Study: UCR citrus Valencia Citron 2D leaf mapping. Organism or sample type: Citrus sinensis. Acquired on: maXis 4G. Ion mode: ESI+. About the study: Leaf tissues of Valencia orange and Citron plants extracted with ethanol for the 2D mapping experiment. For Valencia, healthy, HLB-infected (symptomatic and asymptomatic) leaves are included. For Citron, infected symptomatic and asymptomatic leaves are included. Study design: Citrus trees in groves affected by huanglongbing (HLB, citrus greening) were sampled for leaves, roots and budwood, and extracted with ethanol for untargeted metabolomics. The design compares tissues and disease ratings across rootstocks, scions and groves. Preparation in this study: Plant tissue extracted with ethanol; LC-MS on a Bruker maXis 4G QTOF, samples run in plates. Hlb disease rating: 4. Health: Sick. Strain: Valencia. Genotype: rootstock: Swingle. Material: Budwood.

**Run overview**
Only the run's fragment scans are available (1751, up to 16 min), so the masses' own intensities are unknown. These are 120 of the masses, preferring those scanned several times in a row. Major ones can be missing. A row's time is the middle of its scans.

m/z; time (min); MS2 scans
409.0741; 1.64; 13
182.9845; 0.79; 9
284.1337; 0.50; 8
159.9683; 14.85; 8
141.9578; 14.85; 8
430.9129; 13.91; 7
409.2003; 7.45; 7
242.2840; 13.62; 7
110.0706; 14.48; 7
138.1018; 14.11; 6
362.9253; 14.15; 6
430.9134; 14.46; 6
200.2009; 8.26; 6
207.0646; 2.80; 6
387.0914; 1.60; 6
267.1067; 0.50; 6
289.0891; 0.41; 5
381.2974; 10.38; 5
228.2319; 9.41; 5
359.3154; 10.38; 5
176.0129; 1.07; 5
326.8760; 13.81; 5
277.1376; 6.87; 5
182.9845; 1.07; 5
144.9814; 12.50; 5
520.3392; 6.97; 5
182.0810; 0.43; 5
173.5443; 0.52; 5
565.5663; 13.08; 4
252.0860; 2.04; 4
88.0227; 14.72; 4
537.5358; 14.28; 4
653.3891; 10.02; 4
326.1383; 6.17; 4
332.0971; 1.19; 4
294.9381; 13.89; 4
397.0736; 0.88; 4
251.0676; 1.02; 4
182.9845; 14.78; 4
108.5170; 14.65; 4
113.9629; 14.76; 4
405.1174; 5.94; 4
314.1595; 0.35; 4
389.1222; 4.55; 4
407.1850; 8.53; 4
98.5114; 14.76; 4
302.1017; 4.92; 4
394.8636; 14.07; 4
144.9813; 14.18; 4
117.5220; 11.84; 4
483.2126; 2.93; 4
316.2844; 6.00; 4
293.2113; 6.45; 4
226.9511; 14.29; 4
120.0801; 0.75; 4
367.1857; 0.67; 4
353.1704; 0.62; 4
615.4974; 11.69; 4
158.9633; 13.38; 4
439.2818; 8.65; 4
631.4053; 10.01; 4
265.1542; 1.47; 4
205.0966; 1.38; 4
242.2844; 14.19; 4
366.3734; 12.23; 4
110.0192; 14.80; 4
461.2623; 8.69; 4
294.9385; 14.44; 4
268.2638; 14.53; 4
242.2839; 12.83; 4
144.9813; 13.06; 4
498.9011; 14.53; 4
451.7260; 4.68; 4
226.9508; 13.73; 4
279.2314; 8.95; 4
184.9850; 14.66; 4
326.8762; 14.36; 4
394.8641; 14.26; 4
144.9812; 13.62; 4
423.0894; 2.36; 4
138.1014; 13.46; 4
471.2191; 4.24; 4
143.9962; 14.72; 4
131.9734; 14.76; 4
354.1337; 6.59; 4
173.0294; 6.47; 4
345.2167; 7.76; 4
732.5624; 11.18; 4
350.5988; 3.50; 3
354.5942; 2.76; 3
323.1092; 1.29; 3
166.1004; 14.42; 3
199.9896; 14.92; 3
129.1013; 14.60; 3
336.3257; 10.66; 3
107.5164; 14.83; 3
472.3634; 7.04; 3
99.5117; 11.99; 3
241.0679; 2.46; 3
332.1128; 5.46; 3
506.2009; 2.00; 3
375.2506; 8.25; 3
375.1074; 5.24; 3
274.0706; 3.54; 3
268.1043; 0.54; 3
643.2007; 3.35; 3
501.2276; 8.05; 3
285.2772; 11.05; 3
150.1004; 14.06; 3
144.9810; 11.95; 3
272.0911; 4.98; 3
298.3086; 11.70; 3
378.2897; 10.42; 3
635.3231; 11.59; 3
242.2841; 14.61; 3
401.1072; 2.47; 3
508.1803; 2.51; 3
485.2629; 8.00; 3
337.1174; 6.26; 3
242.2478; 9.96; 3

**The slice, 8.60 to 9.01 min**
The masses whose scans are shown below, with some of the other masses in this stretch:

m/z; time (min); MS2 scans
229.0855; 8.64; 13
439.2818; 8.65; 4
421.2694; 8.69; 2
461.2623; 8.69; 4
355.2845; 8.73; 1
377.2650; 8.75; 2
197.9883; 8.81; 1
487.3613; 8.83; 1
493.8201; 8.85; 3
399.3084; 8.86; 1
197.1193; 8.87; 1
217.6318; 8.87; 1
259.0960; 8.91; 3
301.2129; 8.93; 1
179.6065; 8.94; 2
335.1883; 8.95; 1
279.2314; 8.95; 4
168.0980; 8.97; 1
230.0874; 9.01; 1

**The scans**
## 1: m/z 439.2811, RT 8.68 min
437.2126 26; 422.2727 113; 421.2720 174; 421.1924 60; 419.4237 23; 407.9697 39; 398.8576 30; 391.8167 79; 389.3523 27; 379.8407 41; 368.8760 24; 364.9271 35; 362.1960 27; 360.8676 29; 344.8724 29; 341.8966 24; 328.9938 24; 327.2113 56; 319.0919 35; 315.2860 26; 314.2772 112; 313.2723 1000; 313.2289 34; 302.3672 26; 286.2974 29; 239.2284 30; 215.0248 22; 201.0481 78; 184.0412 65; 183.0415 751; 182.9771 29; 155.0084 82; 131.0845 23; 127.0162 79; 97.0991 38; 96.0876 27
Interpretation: Ion C21H44O7P+, likely [M+H]+ of C21H43O7P; structure open. A better scan would help confirm this. Estimated probability 0.74.
Structure candidates for C21H43O7P [M+H]+, most likely first:
- CCCCCCCCCCCCCCCC(=O)OCC(O)COP(=O)(O)OCC, p=31%
- CCCCCCCCCCCCCCCC(=O)OCC(O)COP(=O)(OC)OC, p=11%
- none of these, p=58%
Fragment ions:
- m/z 421.2720 C21H42O6P+ (loss of H2O)
- m/z 313.2723 C19H37O3+
- m/z 183.0415 C5H12O5P+
- m/z 127.0162 C2H8O4P+

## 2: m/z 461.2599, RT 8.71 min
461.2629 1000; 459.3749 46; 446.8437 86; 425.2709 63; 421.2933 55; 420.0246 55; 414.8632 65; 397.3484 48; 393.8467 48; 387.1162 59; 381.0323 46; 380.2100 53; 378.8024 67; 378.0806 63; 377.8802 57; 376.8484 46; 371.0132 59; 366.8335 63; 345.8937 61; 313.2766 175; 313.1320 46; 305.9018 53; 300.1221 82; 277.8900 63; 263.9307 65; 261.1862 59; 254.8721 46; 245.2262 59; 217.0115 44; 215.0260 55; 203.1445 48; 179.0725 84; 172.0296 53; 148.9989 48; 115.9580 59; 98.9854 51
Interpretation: Elutes with scan 1, and together they fit one molecule, C21H43O7P, as [M+H]+ there and [M+Na]+ here. So this ion is probably C21H43NaO7P+.

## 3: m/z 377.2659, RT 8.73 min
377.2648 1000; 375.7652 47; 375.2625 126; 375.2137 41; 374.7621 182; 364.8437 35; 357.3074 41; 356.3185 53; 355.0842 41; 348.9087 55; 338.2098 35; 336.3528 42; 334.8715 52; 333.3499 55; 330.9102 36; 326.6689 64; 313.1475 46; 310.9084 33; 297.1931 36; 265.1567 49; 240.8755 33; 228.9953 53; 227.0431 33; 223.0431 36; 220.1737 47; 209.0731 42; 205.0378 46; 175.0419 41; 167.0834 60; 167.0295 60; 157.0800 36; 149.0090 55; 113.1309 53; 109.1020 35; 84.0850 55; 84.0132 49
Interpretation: Composition C21H38NaO4+; not identified further. Another ion of the same compound would help confirm this.

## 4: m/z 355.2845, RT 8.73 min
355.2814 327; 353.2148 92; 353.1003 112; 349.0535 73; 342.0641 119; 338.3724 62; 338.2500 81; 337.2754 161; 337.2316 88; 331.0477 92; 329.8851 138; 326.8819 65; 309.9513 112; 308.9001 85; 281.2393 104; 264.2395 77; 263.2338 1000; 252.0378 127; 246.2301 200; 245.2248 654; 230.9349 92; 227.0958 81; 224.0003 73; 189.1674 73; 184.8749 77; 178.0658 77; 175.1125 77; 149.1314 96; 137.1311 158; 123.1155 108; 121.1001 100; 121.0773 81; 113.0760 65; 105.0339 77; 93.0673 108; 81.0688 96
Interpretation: Composition C21H39O4+; not identified further. Some main peaks are unassigned, so the spectrum may be mixed.

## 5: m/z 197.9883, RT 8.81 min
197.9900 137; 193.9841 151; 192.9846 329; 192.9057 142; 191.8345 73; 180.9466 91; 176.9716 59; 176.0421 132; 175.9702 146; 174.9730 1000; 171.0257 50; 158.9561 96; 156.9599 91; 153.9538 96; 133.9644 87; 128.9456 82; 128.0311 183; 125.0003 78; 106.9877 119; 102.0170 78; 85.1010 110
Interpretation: Likely inorganic or metal-containing ion. A better scan would help confirm this. Estimated probability 0.78.

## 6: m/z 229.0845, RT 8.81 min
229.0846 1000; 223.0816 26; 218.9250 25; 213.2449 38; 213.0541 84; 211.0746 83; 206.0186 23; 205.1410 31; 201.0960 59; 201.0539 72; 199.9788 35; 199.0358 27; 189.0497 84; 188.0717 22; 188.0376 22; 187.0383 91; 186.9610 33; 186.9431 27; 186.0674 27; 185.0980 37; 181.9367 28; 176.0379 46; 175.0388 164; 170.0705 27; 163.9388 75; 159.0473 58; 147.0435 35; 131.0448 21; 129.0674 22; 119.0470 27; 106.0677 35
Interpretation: Best ion formula, uncertain: C14H13O3+.

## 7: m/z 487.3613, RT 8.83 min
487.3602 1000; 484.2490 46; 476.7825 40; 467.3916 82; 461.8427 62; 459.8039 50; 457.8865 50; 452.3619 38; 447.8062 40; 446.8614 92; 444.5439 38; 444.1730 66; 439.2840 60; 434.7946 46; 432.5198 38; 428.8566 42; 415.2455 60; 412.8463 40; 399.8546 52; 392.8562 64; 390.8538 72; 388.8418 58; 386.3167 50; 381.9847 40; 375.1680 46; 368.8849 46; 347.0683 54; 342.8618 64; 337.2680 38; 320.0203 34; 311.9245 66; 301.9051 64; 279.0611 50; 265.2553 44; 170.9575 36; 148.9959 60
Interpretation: Composition C25H52NaO7+; not identified further. Another ion of the same compound would help confirm this.

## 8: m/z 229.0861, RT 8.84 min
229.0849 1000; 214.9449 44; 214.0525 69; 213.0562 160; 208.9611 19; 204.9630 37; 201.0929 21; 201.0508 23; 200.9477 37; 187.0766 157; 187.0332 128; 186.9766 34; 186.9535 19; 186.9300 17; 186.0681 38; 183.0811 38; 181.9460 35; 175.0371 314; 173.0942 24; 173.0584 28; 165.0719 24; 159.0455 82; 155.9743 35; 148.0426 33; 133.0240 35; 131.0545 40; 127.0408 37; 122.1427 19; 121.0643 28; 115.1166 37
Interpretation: Ion C14H13O3+, likely [M+H]+ of C14H12O3; structure open.

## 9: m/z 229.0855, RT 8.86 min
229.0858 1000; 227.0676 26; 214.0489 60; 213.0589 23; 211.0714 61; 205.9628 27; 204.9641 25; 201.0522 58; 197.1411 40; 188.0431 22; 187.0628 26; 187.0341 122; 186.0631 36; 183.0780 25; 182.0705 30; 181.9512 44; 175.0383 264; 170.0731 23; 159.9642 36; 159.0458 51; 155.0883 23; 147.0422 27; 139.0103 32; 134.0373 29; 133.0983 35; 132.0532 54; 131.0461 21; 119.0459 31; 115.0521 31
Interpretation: Composition C14H13O3+; not identified further.

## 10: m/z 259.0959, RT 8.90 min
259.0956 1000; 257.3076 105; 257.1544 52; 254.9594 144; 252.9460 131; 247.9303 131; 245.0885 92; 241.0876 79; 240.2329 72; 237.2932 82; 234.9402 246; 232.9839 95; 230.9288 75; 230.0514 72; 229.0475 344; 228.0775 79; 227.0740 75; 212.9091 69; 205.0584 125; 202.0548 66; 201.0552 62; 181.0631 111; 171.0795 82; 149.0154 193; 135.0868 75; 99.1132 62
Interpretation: Best ion formula, uncertain: C15H15O4+.

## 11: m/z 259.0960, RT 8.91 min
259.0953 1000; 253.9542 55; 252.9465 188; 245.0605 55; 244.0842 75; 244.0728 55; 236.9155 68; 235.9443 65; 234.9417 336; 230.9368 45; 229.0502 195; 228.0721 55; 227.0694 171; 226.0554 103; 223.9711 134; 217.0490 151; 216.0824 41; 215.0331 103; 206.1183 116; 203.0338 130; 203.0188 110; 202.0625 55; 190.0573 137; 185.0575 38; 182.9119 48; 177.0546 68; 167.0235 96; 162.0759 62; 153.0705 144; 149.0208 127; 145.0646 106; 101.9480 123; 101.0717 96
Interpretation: Composition C15H15O4+; not identified further. A better scan would help confirm this.

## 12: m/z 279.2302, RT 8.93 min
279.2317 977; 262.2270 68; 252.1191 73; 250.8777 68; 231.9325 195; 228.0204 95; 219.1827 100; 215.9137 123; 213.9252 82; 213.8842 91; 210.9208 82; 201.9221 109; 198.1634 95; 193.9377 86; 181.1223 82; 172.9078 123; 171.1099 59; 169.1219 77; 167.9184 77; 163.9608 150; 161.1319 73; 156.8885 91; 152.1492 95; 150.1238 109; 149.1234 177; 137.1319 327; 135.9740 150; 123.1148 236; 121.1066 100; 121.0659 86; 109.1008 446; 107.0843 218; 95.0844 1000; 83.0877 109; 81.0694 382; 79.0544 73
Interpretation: Best ion formula, uncertain: C18H31O2+. Estimated probability 0.63.
Fragment ions:
- m/z 279.2317 C18H31O2+ (precursor)
- m/z 181.1223 C11H17O2+ (loss of C7H14)
- m/z 169.1219 C10H17O2+
- m/z 161.1319 C12H17+
- m/z 137.1319 C10H17+
- m/z 121.0659 C8H9O+
- m/z 109.1008 C8H13+
- m/z 107.0843 C8H11+
- m/z 95.0844 C7H11+
- m/z 81.0694 C6H9+
- m/z 79.0544 C6H7+

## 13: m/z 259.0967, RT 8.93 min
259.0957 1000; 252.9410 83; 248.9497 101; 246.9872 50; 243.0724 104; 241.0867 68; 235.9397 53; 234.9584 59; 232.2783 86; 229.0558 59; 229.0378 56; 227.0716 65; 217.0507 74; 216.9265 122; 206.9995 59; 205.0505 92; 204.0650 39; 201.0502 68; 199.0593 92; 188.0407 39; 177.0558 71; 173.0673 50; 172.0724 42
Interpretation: Composition C15H15O4+; not identified further. A better scan would help confirm this.

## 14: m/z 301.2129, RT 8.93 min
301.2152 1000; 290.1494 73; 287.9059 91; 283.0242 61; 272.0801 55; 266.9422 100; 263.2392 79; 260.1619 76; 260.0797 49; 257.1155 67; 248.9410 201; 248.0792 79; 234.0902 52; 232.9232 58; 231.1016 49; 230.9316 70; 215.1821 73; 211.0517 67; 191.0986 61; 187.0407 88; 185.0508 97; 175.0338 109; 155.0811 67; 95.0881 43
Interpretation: Composition C18H30NaO2+; not identified further. Another ion of the same compound would help confirm this.

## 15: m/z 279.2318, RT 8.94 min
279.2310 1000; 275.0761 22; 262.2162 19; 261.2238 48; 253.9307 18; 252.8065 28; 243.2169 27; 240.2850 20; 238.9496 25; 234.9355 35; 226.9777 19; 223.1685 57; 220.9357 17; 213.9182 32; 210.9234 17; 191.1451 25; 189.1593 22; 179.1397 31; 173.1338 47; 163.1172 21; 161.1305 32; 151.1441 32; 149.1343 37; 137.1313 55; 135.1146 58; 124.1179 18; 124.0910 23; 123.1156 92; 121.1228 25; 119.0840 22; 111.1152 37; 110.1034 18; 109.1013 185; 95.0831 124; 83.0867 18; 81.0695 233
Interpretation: Composition C18H31O2+; not identified further. Estimated probability 0.98. Likely class: Fatty Acyls. A better scan would help confirm this.
Fragment ions:
- m/z 279.2310 C18H31O2+ (precursor)
- m/z 223.1685 C14H23O2+ (loss of C4H8)
- m/z 137.1313 C10H17+
- m/z 123.1156 C9H15+
- m/z 119.0840 C9H11+
- m/z 111.1152 C8H15+
- m/z 109.1013 C8H13+
- m/z 83.0867 C6H11+
- m/z 81.0695 C6H9+

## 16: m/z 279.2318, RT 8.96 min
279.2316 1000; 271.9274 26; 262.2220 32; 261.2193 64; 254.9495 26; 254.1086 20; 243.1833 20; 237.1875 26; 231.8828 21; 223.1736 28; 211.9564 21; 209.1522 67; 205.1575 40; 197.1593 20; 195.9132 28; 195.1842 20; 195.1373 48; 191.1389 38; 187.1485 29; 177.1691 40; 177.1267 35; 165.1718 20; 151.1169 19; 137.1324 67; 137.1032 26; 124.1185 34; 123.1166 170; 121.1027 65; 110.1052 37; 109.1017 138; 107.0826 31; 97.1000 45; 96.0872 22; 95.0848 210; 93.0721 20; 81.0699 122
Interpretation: Tentatively the lipid FA 18:3 (C18H30O2, [M+H]+). Estimated probability 0.54.
Fragment ions:
- m/z 279.2316 C18H31O2+ (precursor)
- m/z 261.2193 C18H29O+ (loss of H2O)
- m/z 209.1522 C13H21O2+ (loss of C5H10)
- m/z 205.1575 C14H21O+ (loss of C4H10O)
- m/z 195.1373 C12H19O2+ (loss of C6H12)
- m/z 177.1267 C12H17O+
- m/z 137.1324 C10H17+
- m/z 123.1166 C9H15+
- m/z 109.1017 C8H13+
- m/z 97.1000 C7H13+
- m/z 95.0848 C7H11+
- m/z 81.0699 C6H9+

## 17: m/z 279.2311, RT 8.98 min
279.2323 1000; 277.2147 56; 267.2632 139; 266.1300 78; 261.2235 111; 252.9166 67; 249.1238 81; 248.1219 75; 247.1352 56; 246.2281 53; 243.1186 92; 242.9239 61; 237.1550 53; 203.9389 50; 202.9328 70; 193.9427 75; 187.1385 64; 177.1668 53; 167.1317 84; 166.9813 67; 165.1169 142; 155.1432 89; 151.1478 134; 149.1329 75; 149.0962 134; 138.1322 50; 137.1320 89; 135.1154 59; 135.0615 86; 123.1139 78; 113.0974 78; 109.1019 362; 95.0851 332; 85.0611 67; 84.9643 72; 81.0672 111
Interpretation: Composition C18H31O2+; not identified further.

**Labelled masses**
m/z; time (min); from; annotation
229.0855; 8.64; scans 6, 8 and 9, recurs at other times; probably C14H12O3 [M+H]+ (perhaps background, or a peak's tail)
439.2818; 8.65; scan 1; probably C21H43O7P [M+H]+
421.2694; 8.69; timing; probably [M+H-H2O]+ of the molecule that gives 439.2818 (C21H43O7P)
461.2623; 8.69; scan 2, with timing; probably [M+Na]+ of the molecule that gives 439.2818 (C21H43O7P)
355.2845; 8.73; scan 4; probably C21H39O4+ (the spectrum may be mixed)
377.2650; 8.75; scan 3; probably C21H38NaO4+
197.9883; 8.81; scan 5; probably an inorganic or metal-containing ion
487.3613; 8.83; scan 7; probably C25H52NaO7+
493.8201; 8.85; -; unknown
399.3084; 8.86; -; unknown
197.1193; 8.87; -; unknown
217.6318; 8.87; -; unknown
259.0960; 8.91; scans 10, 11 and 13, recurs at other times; tentatively C15H15O4+ (perhaps background, or a peak's tail)
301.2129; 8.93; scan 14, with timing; probably [M+Na]+ of the molecule that gives 279.2314 (tentatively FA 18:3)
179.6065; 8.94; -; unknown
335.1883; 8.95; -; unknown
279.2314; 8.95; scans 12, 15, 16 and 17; tentatively FA 18:3, C18H30O2 [M+H]+
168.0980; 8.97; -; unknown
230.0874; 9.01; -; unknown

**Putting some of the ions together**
- At 8.65 min, 3 masses probably come from one molecule, C21H43O7P: 439.2818 [M+H]+, 461.2623 [M+Na]+ and 421.2694 [M+H-H2O]+.
- At 8.95 min, 2 masses probably come from one molecule, tentatively FA 18:3 (C18H30O2): 279.2314 [M+H]+ and 301.2129 [M+Na]+.